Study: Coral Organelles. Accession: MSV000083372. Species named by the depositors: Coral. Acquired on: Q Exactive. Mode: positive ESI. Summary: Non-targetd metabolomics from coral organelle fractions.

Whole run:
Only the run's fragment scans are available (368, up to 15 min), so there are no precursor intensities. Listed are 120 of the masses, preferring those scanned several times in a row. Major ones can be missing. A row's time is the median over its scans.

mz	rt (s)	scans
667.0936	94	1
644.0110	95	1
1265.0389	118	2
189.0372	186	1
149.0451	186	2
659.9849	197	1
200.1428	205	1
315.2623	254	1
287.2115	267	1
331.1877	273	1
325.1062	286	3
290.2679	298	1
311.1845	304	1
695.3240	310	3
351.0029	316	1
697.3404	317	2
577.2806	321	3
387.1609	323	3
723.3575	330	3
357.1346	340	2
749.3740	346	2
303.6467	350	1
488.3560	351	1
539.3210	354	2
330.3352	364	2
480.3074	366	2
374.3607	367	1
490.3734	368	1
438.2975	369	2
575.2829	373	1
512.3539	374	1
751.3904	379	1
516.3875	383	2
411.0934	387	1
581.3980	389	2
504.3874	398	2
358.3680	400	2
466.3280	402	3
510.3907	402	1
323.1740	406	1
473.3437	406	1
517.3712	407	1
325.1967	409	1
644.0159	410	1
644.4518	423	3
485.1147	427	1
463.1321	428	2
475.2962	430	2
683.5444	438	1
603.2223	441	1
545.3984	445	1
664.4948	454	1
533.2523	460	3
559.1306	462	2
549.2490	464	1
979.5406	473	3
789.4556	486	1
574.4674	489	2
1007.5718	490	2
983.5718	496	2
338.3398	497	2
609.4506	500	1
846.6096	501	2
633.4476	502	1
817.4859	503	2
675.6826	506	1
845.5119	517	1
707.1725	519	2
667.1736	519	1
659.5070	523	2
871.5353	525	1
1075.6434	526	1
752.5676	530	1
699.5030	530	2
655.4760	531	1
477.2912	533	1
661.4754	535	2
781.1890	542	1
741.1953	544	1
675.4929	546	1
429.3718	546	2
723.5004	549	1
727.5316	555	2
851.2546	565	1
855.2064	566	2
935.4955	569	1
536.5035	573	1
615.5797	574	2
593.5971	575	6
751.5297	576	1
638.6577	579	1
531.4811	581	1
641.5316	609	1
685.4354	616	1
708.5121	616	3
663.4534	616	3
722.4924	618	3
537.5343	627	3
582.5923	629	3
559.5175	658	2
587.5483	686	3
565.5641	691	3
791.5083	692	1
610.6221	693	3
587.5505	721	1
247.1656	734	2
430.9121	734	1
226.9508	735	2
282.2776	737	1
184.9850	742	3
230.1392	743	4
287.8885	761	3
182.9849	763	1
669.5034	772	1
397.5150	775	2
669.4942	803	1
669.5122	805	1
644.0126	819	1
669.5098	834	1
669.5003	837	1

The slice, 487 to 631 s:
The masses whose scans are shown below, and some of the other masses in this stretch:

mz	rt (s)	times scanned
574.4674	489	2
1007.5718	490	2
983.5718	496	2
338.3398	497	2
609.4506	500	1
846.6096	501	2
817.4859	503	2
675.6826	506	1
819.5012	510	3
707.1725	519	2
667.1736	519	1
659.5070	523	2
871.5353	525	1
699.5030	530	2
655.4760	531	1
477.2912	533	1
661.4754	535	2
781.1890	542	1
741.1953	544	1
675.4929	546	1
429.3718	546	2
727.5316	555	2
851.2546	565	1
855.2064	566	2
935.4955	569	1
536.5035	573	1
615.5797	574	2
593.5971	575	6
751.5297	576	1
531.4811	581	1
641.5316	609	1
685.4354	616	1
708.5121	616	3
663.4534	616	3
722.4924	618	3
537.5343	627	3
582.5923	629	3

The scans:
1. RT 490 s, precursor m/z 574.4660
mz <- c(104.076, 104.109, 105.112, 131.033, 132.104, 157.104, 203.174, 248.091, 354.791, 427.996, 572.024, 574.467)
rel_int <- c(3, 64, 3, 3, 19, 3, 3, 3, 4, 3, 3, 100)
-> Best ion formula, uncertain: C32H64NO7+. A better scan would help confirm this.

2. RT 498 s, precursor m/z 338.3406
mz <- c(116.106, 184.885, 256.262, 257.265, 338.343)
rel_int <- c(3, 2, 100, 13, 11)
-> Ion formula C22H44NO+; adduct and structure open. A better scan would help confirm this.

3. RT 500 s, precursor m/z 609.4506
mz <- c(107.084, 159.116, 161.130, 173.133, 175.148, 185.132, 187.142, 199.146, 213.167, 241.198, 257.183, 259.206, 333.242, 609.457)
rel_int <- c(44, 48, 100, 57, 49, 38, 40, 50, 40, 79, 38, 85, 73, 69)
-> Small ions: 173.133 C13H17+, 159.116 C12H15+.

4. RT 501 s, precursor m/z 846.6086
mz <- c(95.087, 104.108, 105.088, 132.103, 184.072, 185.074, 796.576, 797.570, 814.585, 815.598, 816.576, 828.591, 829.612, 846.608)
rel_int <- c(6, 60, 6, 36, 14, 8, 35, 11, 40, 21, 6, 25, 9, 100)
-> Not annotated.

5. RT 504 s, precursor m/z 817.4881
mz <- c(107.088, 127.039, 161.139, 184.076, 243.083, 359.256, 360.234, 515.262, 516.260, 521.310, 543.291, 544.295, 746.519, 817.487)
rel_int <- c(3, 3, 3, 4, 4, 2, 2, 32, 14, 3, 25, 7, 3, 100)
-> Small ions: 127.039 C6H7O3+.

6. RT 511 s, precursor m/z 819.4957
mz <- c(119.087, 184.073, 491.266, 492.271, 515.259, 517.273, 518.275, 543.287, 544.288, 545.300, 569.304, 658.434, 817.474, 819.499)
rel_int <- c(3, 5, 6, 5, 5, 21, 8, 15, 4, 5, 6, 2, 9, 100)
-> No annotation.

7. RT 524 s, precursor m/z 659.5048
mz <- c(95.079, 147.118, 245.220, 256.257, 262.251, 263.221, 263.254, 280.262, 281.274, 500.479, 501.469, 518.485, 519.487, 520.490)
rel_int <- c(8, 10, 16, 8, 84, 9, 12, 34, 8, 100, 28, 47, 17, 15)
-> Precursor loses C2H8NO4P to 518.485. Small ions: 147.118 C11H15+.

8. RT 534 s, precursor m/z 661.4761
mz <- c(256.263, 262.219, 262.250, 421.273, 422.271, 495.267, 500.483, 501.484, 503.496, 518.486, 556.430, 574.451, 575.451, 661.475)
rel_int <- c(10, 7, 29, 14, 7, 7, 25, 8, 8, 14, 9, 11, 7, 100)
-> Best ion formula, uncertain: C36H66N2NaO7+. A better scan would help confirm this.

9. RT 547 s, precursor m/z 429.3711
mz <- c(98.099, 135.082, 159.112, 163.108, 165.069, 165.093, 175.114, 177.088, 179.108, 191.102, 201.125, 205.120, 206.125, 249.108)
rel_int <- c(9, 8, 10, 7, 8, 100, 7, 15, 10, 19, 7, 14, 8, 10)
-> Best ion formula, uncertain: C29H49O2+. A better scan would help confirm this. Much of the strong signal is not assigned to this ion.

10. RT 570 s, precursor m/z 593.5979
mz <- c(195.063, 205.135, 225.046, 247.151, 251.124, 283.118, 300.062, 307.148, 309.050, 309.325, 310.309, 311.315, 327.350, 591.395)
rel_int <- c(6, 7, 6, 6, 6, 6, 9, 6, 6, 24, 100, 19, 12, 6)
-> Best ion formula, uncertain: C38H77N2O2+.

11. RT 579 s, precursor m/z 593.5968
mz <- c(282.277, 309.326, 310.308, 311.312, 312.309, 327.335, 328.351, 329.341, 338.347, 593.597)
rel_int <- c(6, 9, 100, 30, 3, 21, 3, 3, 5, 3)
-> Best ion formula, uncertain: C38H77N2O2+. A better scan would help confirm this.

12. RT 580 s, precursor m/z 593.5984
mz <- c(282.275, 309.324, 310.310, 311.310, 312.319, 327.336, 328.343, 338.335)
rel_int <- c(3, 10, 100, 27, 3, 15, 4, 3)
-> Likely formula C38H76N2O2 ([M+H]+, ion C38H77N2O2+). A better scan would help confirm this. (p = 0.79).
Assigned peaks:
  310.310 C20H40NO+
  327.336 C20H43N2O+
Candidates for C38H76N2O2 [M+H]+, with the chance of each:
  CCCCCCCCCCCCCCCCCC(=O)NCCNC(=O)CCCCCCCCCCCCCCCCC 0.28
  CC(C)CCCCCCCCCCCCCCC(=O)NCCNC(=O)CCCCCCCCCCCCCCC(C)C 0.06
  none of these 0.66

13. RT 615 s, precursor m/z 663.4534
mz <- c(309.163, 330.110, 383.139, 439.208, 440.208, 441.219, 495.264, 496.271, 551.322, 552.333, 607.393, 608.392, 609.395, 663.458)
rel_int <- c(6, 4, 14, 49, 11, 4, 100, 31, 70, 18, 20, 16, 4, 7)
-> Ion formula C42H64O4P+; adduct and structure open.

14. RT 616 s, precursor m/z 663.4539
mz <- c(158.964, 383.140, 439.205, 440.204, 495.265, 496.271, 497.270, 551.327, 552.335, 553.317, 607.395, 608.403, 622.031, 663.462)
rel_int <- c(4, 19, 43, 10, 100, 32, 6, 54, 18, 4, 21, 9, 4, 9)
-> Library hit: Tris(2,4-di-tert-butylphenyl)phosphate; C42H63O4P; [M+H]+; CC(C)(C)c1ccc(OP(=O)(Oc2ccc(C(C)(C)C)cc2C(C)(C)C)Oc2ccc(C(C)(C)C)cc2C(C)(C)C)c(C(C)(C)C)c1. Belongs to Organic phosphoric acids and derivatives.
Assigned peaks:
  383.140 C22H24O4P+
  439.205 C26H32O4P+
  495.265 C30H40O4P+
  552.335 C34H49O4P+•

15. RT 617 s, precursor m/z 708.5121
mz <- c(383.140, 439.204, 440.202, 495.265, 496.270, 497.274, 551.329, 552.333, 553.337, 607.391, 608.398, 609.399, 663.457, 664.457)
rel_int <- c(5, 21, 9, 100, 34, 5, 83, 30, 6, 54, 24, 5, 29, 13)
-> Tentative formulas, best first: C44H71NO4P+, score 0.16.

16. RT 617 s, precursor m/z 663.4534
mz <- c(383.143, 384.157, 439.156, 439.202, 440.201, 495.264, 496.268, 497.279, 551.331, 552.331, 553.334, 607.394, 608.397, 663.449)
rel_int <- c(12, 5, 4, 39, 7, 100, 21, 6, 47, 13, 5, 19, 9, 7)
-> Putatively Tris(2,4-di-tert-butylphenyl)phosphate (C42H63O4P, [M+H]+): c1cc(C(C)(C)C)cc(C(C)(C)C)c1OP(=O)(Oc1ccc(C(C)(C)C)cc1C(C)(C)C)Oc1ccc(C(C)(C)C)cc1C(C)(C)C. Class: Organic acids and derivatives / Organic phosphoric acids and derivatives.
Assigned peaks:
  439.202 C26H32O4P+
  551.331 C34H48O4P+
  663.449 precursor

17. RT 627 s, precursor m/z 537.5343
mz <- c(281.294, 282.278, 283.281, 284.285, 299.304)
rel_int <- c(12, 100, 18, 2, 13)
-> Tentatively N-[2-(hexadecanoylamino)ethyl]hexadecanamide, CCCCCCCCCCCCCCCC(=O)NCCNC(=O)CCCCCCCCCCCCCCC or a related isomer (C34H68N2O2, [M+H]+). (p = 0.68). Likely class: Fatty Acyls.
Assigned peaks:
  282.278 C18H36NO+

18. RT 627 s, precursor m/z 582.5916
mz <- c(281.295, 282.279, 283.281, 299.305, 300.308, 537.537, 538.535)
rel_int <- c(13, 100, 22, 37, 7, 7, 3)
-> Likely formula C36H72N2O2 ([M+NH4]+, ion C36H76N3O2+). (p = 0.70).
Assigned peaks:
  281.295 C18H37N2+
  282.279 C18H36NO+
  299.305 C18H39N2O+
  537.537 C34H69N2O2+
Candidates for C36H72N2O2 [M+NH4]+, with the chance of each:
  N-[2-(hexadecanoylamino)ethyl]octadecanamide, CCCCCCCCCCCCCCCCCC(=O)NCCNC(=O)CCCCCCCCCCCCCCC 0.48
  none of these 0.52

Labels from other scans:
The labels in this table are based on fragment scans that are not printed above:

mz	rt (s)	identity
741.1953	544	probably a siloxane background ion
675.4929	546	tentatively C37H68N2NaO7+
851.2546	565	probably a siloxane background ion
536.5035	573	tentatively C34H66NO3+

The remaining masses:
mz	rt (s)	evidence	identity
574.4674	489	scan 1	tentatively C32H64NO7+
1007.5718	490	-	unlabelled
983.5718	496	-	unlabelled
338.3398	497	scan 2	probably C22H44NO+
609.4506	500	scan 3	unlabelled
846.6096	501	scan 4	unlabelled
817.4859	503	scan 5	unlabelled
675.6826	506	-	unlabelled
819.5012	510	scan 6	unlabelled
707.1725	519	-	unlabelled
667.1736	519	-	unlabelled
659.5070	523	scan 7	unlabelled
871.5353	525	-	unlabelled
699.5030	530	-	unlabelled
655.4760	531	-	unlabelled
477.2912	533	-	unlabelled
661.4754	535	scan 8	tentatively C36H66N2NaO7+
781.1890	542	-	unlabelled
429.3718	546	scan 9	tentatively C29H49O2+ (the spectrum may be mixed)
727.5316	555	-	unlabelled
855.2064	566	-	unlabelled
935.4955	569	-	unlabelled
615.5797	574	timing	probably [M+Na]+ of the molecule that gives 593.5971 (C38H76N2O2)
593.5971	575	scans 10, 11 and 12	probably C38H76N2O2 [M+H]+
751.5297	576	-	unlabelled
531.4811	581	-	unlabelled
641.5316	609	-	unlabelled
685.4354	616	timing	probably [M+Na]+ of the molecule that gives 663.4534 (putatively Tris(2,4-di-tert-butylphenyl)phosphate), usually a lab contaminant
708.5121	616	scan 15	unlabelled
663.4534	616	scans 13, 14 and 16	putatively Tris(2,4-di-tert-butylphenyl)phosphate, C42H63O4P [M+H]+, usually a lab contaminant
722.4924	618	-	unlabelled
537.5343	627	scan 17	tentatively N-[2-(hexadecanoylamino)ethyl]hexadecanamide or an isomer, C34H68N2O2 [M+H]+, usually a lab contaminant
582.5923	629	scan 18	probably C36H72N2O2 [M+NH4]+

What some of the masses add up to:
- At 575 s, 2 masses probably come from one molecule, C38H76N2O2: 593.5971 [M+H]+ and 615.5797 [M+Na]+.
- At 616 s, 2 masses probably come from one molecule, putatively Tris(2,4-di-tert-butylphenyl)phosphate (C42H63O4P), usually a lab contaminant: 663.4534 [M+H]+ and 685.4354 [M+Na]+.